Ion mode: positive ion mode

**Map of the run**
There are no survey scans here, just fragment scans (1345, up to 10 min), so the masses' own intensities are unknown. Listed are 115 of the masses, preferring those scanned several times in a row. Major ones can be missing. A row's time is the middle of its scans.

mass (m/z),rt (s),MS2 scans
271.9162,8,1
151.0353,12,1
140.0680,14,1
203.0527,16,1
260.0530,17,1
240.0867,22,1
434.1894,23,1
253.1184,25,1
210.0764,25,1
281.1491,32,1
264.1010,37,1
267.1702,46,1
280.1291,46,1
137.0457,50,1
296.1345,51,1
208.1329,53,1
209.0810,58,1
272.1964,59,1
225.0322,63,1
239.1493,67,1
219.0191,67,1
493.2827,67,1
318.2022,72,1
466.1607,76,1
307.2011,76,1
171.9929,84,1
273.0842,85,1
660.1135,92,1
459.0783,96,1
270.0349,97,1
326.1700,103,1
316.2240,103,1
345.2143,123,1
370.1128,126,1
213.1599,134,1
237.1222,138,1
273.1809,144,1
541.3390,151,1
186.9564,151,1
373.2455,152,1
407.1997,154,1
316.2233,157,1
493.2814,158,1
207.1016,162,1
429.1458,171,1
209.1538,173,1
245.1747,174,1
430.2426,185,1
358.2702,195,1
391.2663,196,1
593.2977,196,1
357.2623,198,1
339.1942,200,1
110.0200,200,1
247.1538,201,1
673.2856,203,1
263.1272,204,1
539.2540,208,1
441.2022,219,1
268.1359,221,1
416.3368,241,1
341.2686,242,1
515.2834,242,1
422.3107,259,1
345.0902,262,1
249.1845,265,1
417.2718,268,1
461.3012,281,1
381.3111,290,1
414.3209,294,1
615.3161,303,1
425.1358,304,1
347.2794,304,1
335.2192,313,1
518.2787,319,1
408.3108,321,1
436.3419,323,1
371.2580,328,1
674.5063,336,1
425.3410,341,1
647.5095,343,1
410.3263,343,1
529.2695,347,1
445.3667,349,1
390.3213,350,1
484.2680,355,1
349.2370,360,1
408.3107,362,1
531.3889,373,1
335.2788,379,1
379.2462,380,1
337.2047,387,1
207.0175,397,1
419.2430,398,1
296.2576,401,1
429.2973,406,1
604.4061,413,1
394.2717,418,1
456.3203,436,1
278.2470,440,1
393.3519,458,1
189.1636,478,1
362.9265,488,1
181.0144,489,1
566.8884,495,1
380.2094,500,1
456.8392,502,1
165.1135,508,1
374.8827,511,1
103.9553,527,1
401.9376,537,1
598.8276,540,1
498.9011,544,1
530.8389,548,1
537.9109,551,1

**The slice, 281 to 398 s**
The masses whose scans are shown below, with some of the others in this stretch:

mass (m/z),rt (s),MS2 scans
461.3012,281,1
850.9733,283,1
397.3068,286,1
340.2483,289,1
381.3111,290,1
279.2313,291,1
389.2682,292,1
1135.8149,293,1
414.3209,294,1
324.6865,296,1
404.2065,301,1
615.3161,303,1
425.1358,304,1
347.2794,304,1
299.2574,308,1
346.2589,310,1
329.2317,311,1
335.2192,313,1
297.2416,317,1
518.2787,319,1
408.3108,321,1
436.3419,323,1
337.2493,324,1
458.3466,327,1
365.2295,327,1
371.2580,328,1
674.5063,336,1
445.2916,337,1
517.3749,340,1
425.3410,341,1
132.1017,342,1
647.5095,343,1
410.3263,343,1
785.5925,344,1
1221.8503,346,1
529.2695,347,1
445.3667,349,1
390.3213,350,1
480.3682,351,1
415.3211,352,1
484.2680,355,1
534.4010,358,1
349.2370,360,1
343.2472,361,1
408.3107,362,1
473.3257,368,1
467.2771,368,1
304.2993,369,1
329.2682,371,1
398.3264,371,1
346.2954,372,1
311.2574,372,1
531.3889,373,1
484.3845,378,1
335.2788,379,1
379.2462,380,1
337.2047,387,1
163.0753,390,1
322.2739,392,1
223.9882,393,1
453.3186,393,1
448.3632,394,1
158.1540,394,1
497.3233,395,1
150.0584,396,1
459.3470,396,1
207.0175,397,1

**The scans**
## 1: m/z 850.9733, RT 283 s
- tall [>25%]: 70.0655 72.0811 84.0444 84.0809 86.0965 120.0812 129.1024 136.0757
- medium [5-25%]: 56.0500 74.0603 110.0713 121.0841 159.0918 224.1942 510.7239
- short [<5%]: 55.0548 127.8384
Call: Fragments with one fitting formula: 159.0918 C10H11N2+, 136.0757 C8H10NO+, 129.1024 C6H13N2O+, 120.0812 C8H10N+, 110.0713 C5H8N3+, 86.0965 C5H12N+, 84.0809 C5H10N+, 84.0444 C4H6NO+, 74.0603 C3H8NO+, 72.0811 C4H10N+, 70.0655 C4H8N+, 56.0500 C3H6N+. Commonly read as 136.0757 (tyrosine immonium), 120.0812 (phenylalanine immonium), 110.0713 (histidine immonium), though other structures fit.

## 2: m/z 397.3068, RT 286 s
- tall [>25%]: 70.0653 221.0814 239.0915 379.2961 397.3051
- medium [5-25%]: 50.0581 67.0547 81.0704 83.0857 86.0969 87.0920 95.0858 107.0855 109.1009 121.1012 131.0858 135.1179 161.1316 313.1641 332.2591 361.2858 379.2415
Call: Ion formula C22H41N2O4+; adduct and structure open. A better scan would help confirm this.
Peak assignments: 397.3051 = C22H41N2O4+ precursor | 379.2961 = C22H39N2O3+ (loss of H2O) | 361.2858 = C22H37N2O2+ (loss of 2 H2O) | 332.2591 = C21H34NO2+ | 161.1316 = C12H17+ | 135.1179 = C10H15+ | 131.0858 = C10H11+ | 121.1012 = C9H13+ | 109.1009 = C8H13+ | 107.0855 = C8H11+ | 95.0858 = C7H11+ | 87.0920 = C4H11N2+ | 86.0969 = C5H12N+ | 83.0857 = C6H11+ | 81.0704 = C6H9+ | 70.0653 = C4H8N+ | 67.0547 = C5H7+

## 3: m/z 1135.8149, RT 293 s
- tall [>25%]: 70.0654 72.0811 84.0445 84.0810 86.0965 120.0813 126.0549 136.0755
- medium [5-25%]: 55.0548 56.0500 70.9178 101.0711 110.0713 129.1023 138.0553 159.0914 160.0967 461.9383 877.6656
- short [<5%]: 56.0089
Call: Fragments with one fitting formula: 159.0914 C10H11N2+, 138.0553 C7H8NO2+, 129.1023 C6H13N2O+, 126.0549 C6H8NO2+, 120.0813 C8H10N+, 110.0713 C5H8N3+, 101.0711 C4H9N2O+, 86.0965 C5H12N+, 84.0810 C5H10N+, 84.0445 C4H6NO+, 72.0811 C4H10N+, 70.0654 C4H8N+, 56.0500 C3H6N+, 55.0548 C4H7+. Commonly read as 120.0813 (phenylalanine immonium), 86.0965 (leucine or isoleucine immonium), 84.0810 (lysine or pipecolate immonium), though other structures fit.

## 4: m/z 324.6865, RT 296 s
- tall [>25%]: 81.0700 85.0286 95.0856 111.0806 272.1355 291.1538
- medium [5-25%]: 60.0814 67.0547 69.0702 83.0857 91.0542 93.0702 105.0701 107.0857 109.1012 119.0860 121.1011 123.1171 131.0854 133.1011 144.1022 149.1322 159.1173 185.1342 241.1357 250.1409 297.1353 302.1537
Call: Fragments with one fitting formula: 123.1171 C9H15+, 121.1011 C9H13+, 119.0860 C9H11+, 111.0806 C7H11O+, 109.1012 C8H13+, 107.0857 C8H11+, 105.0701 C8H9+, 95.0856 C7H11+, 93.0702 C7H9+, 91.0542 C7H7+, 85.0286 C4H5O2+, 83.0857 C6H11+, 81.0700 C6H9+, 69.0702 C5H9+, 67.0547 C5H7+, 60.0814 C3H10N+. Commonly read as 85.0286 (the acylcarnitine marker), though other structures fit.

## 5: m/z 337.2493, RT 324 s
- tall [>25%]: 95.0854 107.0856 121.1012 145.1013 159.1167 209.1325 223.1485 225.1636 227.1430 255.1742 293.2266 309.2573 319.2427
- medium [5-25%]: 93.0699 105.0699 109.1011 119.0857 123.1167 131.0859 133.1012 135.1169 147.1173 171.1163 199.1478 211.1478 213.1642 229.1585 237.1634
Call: Fragments with one fitting formula: 171.1163 C13H15+, 159.1167 C12H15+, 147.1173 C11H15+, 145.1013 C11H13+, 135.1169 C10H15+, 133.1012 C10H13+, 131.0859 C10H11+, 123.1167 C9H15+, 121.1012 C9H13+, 119.0857 C9H11+, 109.1011 C8H13+, 107.0856 C8H11+, 105.0699 C8H9+, 95.0854 C7H11+, 93.0699 C7H9+.

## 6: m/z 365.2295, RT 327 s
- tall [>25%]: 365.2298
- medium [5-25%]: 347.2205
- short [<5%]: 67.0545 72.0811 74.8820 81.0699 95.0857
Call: Best ion formula, uncertain: C19H34NaO5+.
Peak assignments: 365.2298 = C19H34NaO5+ precursor | 347.2205 = C19H32NaO4+ (loss of H2O) | 95.0857 = C7H11+ | 81.0699 = C6H9+ | 67.0545 = C5H7+

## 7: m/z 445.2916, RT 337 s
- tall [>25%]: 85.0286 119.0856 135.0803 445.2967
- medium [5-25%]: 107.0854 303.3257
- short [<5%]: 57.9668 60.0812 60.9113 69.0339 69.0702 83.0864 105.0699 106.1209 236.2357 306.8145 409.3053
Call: Fragments with one fitting formula: 119.0856 C9H11+, 107.0854 C8H11+, 85.0286 C4H5O2+. Commonly read as 85.0286 (the acylcarnitine marker), though other structures fit. Tentative formulas, best first: C22H41N2O7+, score 0.22; C25H42NaO5+, score 0.16.

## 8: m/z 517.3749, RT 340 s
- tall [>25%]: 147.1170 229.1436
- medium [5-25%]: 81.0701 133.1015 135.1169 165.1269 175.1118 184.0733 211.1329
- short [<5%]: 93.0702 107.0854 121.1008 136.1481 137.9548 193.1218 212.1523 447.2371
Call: Likely formula C28H52O8 ([M+H]+, ion C28H53O8+).
Peak assignments: 229.1436 = C12H21O4+ | 211.1329 = C12H19O3+ | 193.1218 = C12H17O2+ | 175.1118 = C12H15O+ | 165.1269 = C11H17O+ | 147.1170 = C11H15+ | 135.1169 = C10H15+ | 133.1015 = C10H13+ | 121.1008 = C9H13+ | 107.0854 = C8H11+ | 81.0701 = C6H9+

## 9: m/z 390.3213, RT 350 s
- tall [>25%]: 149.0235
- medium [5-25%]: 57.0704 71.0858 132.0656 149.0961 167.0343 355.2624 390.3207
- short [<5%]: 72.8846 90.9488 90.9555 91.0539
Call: Best ion formula, uncertain: C21H44NO5+.

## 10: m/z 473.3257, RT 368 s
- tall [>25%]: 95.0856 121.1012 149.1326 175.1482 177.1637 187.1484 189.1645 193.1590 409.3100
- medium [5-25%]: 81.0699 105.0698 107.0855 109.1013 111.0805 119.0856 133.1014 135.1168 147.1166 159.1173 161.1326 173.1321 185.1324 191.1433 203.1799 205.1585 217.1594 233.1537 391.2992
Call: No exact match. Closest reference: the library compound, C=C(C)C1CCC2(C(=O)O)CCC3(C)C(CCC4C5(C)CCC(=O)C(C)(C)C5C(O)CC43C)C12 ([M+H]+ 471.3469), shifted by +1.9793 (+O -CH2). 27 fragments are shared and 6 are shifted. Likely C29H44O5, observed as [M+H]+. The scaffold is a hypothesis.
Peak assignments: 409.3100 = C28H41O2+ (loss of CH2O2 + H2O) | 391.2992 = C28H39O+ | 233.1537 = C15H21O2+ | 217.1594 = C15H21O+ | 205.1585 = C14H21O+ | 203.1799 = C15H23+ | 193.1590 = C13H21O+ | 191.1433 = C13H19O+ | 189.1645 = C14H21+ | 187.1484 = C14H19+ | 185.1324 = C14H17+ | 177.1637 = C13H21+ | 175.1482 = C13H19+ | 173.1321 = C13H17+ | 161.1326 = C12H17+ | 159.1173 = C12H15+ | 149.1326 = C11H17+ | 147.1166 = C11H15+ | 135.1168 = C10H15+ | 133.1014 = C10H13+ | 121.1012 = C9H13+ | 119.0856 = C9H11+ | 111.0805 = C7H11O+ | 109.1013 = C8H13+ | 107.0855 = C8H11+ | 105.0698 = C8H9+ | 95.0856 = C7H11+ | 81.0699 = C6H9+

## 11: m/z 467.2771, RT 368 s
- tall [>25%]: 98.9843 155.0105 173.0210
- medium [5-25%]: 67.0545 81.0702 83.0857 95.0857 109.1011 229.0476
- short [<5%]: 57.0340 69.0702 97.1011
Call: Ion formula C22H44O8P+; adduct and structure open. Class: Glycerophospholipids.
Peak assignments: 229.0476 = C6H14O7P+ | 173.0210 = C3H10O6P+ | 155.0105 = C3H8O5P+ | 109.1011 = C8H13+ | 98.9843 = H4O4P+ | 97.1011 = C7H13+ | 95.0857 = C7H11+ | 83.0857 = C6H11+ | 81.0702 = C6H9+ | 69.0702 = C5H9+ | 67.0545 = C5H7+

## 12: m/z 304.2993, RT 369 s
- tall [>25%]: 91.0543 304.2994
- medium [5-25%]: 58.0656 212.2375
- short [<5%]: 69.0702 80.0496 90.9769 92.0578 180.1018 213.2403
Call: Benzododecinium, CCCCCCCCCCCC[N+](C)(C)Cc1ccccc1 or a close isomer (C21H38N, [M]+). Class: Benzene and substituted derivatives.
Peak assignments: 304.2994 = C21H38N+ precursor | 212.2375 = C14H30N+ (loss of C7H8) | 91.0543 = C7H7+ | 80.0496 = C5H6N+ | 58.0656 = C3H8N+

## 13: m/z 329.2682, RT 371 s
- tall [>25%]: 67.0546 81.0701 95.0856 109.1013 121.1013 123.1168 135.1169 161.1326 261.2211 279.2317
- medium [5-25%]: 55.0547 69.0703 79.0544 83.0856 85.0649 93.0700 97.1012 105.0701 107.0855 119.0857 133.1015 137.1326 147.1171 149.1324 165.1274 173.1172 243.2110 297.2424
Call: Likely formula C19H36O4 ([M+H]+, ion C19H37O4+).
Peak assignments: 297.2424 = C18H33O3+ (loss of CH4O) | 279.2317 = C18H31O2+ | 261.2211 = C18H29O+ | 243.2110 = C18H27+ | 173.1172 = C9H17O3+ | 165.1274 = C11H17O+ | 161.1326 = C12H17+ | 149.1324 = C11H17+ | 147.1171 = C11H15+ | 137.1326 = C10H17+ | 135.1169 = C10H15+ | 133.1015 = C10H13+ | 123.1168 = C9H15+ | 121.1013 = C9H13+ | 119.0857 = C9H11+ | 109.1013 = C8H13+ | 107.0855 = C8H11+ | 105.0701 = C8H9+ | 97.1012 = C7H13+ | 95.0856 = C7H11+ | 93.0700 = C7H9+ | 85.0649 = C5H9O+ | 83.0856 = C6H11+ | 81.0701 = C6H9+ | 79.0544 = C6H7+ | 69.0703 = C5H9+ | 67.0546 = C5H7+ | 55.0547 = C4H7+

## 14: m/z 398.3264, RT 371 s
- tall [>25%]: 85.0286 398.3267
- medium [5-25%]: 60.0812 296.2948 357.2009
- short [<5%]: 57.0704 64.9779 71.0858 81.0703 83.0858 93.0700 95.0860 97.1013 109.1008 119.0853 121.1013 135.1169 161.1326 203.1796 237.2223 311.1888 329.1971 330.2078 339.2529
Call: [M+H]+ of CAR 16:1, C23H43NO4 (rule-based lipid annotation). The chain is known only by its carbons and double bonds.
Peak assignments: 398.3267 = C23H44NO4+ precursor | 296.2948 = C19H38NO+ | 85.0286 = C4H5O2+ | 60.0812 = C3H10N+

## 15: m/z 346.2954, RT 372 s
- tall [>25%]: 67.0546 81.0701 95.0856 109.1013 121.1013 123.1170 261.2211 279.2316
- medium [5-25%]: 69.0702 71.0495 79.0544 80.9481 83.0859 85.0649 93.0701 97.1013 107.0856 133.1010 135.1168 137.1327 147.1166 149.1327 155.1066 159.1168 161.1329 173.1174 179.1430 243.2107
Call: Elutes with scan 13, and the two masses fit one molecule, C19H36O4, as [M+H]+ there and [M+NH4]+ here. That would make the ion C19H40NO4+.
Peak assignments: 279.2316 = C18H31O2+ | 261.2211 = C18H29O+ | 243.2107 = C18H27+ | 179.1430 = C12H19O+ | 173.1174 = C9H17O3+ | 161.1329 = C12H17+ | 159.1168 = C12H15+ | 155.1066 = C9H15O2+ | 149.1327 = C11H17+ | 147.1166 = C11H15+ | 137.1327 = C10H17+ | 135.1168 = C10H15+ | 133.1010 = C10H13+ | 123.1170 = C9H15+ | 121.1013 = C9H13+ | 109.1013 = C8H13+ | 107.0856 = C8H11+ | 97.1013 = C7H13+ | 95.0856 = C7H11+ | 93.0701 = C7H9+ | 85.0649 = C5H9O+ | 83.0859 = C6H11+ | 81.0701 = C6H9+ | 79.0544 = C6H7+ | 71.0495 = C4H7O+ | 69.0702 = C5H9+ | 67.0546 = C5H7+

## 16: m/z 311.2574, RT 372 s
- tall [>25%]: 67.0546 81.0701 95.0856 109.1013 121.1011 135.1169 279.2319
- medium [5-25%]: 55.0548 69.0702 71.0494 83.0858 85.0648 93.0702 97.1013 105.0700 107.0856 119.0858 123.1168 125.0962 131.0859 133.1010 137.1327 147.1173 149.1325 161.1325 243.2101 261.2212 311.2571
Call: Appears at about the same time as scan 13, and the two masses fit one molecule, C19H36O4, as [M+H]+ there and [M+H-H2O]+ here. The ion is then C19H35O3+.
Peak assignments: 311.2571 = C19H35O3+ precursor | 279.2319 = C18H31O2+ (loss of CH4O) | 261.2212 = C18H29O+ | 243.2101 = C18H27+ | 161.1325 = C12H17+ | 149.1325 = C11H17+ | 147.1173 = C11H15+ | 137.1327 = C10H17+ | 135.1169 = C10H15+ | 133.1010 = C10H13+ | 131.0859 = C10H11+ | 125.0962 = C8H13O+ | 123.1168 = C9H15+ | 121.1011 = C9H13+ | 119.0858 = C9H11+ | 109.1013 = C8H13+ | 107.0856 = C8H11+ | 105.0700 = C8H9+ | 97.1013 = C7H13+ | 95.0856 = C7H11+ | 93.0702 = C7H9+ | 85.0648 = C5H9O+ | 83.0858 = C6H11+ | 81.0701 = C6H9+ | 71.0494 = C4H7O+ | 69.0702 = C5H9+ | 67.0546 = C5H7+ | 55.0548 = C4H7+

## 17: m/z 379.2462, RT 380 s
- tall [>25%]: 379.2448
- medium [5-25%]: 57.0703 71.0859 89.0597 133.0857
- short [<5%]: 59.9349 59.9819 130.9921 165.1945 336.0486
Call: Fragments with one fitting formula: 89.0597 C4H9O2+, 71.0859 C5H11+, 57.0703 C4H9+. Commonly read as 89.0597 (polyethylene glycol unit), though other structures fit. Tentative formulas, best first: C22H35O5+, score 0.12.

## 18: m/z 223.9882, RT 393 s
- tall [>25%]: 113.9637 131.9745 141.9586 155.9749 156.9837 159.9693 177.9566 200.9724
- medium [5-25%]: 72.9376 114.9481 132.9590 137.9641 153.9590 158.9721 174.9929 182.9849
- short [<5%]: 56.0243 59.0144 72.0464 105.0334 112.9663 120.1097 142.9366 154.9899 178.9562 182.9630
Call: Reads as inorganic or metal-containing ion.

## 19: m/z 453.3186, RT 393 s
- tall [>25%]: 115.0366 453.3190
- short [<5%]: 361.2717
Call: Likely formula C24H46O6 ([M+Na]+, ion C24H46NaO6+).
Peak assignments: 453.3190 = C24H46NaO6+ precursor | 361.2717 = C21H38NaO3+ (loss of C3H8O3) | 115.0366 = C3H8NaO3+

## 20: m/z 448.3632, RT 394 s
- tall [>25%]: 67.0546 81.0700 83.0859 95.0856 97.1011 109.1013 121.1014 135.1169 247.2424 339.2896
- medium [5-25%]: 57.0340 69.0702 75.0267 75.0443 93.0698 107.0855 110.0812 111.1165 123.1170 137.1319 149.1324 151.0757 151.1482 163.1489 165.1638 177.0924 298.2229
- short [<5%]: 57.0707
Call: Comes out with scan 19, and together they fit one molecule, C24H46O6, as [M+Na]+ there and [M+NH4]+ here. Tentatively Diglyceryl monooleate, CCCCCCCCC=CCCCCCCCC(=O)OCC(O)COCC(O)CO or a related isomer (C24H46O6, [M+NH4]+). Class: Glycerolipids.
Possible structures for C24H46O6 [M+NH4]+ (probability): 0.28 Diglyceryl monooleate, CCCCCCCCC=CCCCCCCCC(=O)OCC(O)COCC(O)CO | 0.09 [2-(2,3-dihydroxypropoxy)-3-hydroxypropyl] octadec-9-enoate, CCCCCCCCC=CCCCCCCCC(=O)OCC(CO)OCC(O)CO | 0.06 CCCCCCCCC=CCCCCCCCC(=O)OC(CO)COCC(O)CO | 0.57 not listed
Peak assignments: 339.2896 = C21H39O3+ | 165.1638 = C12H21+ | 163.1489 = C12H19+ | 151.1482 = C11H19+ | 151.0757 = C9H11O2+ | 149.1324 = C11H17+ | 137.1319 = C10H17+ | 135.1169 = C10H15+ | 123.1170 = C9H15+ | 121.1014 = C9H13+ | 111.1165 = C8H15+ | 109.1013 = C8H13+ | 107.0855 = C8H11+ | 97.1011 = C7H13+ | 95.0856 = C7H11+ | 93.0698 = C7H9+ | 83.0859 = C6H11+ | 81.0700 = C6H9+ | 75.0443 = C3H7O2+ | 69.0702 = C5H9+ | 67.0546 = C5H7+ | 57.0707 = C4H9+ | 57.0340 = C3H5O+

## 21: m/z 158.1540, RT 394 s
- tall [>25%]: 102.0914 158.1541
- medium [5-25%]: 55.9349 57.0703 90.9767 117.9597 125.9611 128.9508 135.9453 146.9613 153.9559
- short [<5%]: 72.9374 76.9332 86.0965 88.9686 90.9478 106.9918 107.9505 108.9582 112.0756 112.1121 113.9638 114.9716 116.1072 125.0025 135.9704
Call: Likely formula C9H19NO ([M+H]+, ion C9H20NO+).

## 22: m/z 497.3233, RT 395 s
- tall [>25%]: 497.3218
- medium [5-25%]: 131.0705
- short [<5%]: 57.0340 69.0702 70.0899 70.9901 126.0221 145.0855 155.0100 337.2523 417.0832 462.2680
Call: Fragments with one fitting formula: 131.0705 C6H11O3+, 69.0702 C5H9+, 57.0340 C3H5O+.

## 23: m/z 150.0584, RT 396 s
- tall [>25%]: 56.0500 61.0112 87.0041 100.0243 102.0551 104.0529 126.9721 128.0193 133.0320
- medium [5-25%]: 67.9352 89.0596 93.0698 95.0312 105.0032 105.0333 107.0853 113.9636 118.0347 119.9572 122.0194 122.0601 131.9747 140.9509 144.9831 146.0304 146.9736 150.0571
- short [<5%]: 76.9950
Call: [M+H]+ of C5H11NO2S, probably Methionine, CSCCC(N)C(=O)O.

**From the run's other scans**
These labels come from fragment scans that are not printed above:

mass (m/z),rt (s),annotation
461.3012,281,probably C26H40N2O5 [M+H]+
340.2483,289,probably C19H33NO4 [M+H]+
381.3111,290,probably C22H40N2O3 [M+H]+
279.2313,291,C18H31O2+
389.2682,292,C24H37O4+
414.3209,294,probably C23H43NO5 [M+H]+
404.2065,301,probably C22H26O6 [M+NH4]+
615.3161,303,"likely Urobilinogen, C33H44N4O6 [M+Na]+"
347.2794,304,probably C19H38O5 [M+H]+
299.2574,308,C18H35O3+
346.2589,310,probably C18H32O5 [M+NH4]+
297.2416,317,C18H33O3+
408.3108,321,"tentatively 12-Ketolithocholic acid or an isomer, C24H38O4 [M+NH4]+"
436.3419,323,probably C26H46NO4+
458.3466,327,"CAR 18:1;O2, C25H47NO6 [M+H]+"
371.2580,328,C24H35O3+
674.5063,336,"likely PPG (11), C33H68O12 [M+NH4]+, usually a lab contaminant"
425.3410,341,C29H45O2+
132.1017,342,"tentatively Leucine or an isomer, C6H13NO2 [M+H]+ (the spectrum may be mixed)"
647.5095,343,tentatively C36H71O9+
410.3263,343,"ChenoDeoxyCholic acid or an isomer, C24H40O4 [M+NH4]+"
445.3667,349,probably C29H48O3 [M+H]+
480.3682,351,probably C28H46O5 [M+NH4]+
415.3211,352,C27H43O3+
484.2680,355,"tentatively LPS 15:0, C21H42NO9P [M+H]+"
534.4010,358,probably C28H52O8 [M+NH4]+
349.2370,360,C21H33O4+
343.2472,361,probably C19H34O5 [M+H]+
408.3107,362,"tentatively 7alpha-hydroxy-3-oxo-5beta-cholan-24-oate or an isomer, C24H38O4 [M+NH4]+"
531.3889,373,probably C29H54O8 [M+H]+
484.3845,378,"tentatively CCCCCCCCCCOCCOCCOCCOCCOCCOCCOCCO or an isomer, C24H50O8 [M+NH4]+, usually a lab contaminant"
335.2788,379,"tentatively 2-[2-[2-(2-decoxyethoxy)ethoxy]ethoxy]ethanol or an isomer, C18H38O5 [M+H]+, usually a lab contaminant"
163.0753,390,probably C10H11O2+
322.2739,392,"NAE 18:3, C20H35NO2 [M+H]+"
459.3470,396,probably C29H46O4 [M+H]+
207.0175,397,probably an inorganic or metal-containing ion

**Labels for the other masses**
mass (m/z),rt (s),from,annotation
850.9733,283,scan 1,no label
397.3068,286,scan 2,probably C22H41N2O4+
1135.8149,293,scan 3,no label
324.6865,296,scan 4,no label
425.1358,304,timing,probably [M+K]+ of the molecule that gives 404.2065 (C22H26O6)
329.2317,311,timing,probably [M+H]+ of the molecule that gives 346.2589 (C18H32O5)
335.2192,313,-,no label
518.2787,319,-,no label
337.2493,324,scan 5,no label
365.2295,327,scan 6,tentatively C19H34NaO5+
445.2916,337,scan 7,no label
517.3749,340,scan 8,probably C28H52O8 [M+H]+
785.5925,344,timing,probably [2M+H]+ of the molecule that gives 410.3263 (ChenoDeoxyCholic acid or an isomer)
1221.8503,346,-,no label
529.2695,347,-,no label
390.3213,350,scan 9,tentatively C21H44NO5+
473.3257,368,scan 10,probably C29H44O5 [M+H]+
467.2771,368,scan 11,C22H44O8P+
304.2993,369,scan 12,"Benzododecinium or an isomer, C21H38N [M]+, usually a lab contaminant"
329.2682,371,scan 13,probably C19H36O4 [M+H]+
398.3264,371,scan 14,"CAR 16:1, C23H43NO4 [M+H]+"
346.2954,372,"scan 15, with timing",probably [M+NH4]+ of the molecule that gives 329.2682 (C19H36O4)
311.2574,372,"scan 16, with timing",probably [M+H-H2O]+ of the molecule that gives 329.2682 (C19H36O4)
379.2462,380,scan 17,no label
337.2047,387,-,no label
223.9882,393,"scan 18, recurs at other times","probably an inorganic or metal-containing ion (perhaps background, or a peak's tail)"
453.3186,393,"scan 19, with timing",probably [M+Na]+ of the molecule that gives 448.3632 (tentatively Diglyceryl monooleate or an isomer)
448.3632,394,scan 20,"tentatively Diglyceryl monooleate or an isomer, C24H46O6 [M+NH4]+"
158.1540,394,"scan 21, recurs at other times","probably C9H19NO [M+H]+ (perhaps background, or a peak's tail)"
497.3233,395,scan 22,no label
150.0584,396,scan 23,"likely Methionine, C5H11NO2S [M+H]+"

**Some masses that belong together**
- At 301 s, 2 masses probably come from one molecule, C22H26O6: 404.2065 [M+NH4]+ and 425.1358 [M+K]+.
- At 310 s, 2 masses probably come from one molecule, C18H32O5: 346.2589 [M+NH4]+ and 329.2317 [M+H]+.
- At 343 s, 2 masses probably come from one molecule, ChenoDeoxyCholic acid or an isomer (C24H40O4): 410.3263 [M+NH4]+ and 785.5925 [2M+H]+.
- At 371 s, 3 masses probably come from one molecule, C19H36O4: 329.2682 [M+H]+, 346.2954 [M+NH4]+ and 311.2574 [M+H-H2O]+.
- At 394 s, 2 masses probably come from one molecule, tentatively Diglyceryl monooleate or an isomer (C24H46O6): 448.3632 [M+NH4]+ and 453.3186 [M+Na]+.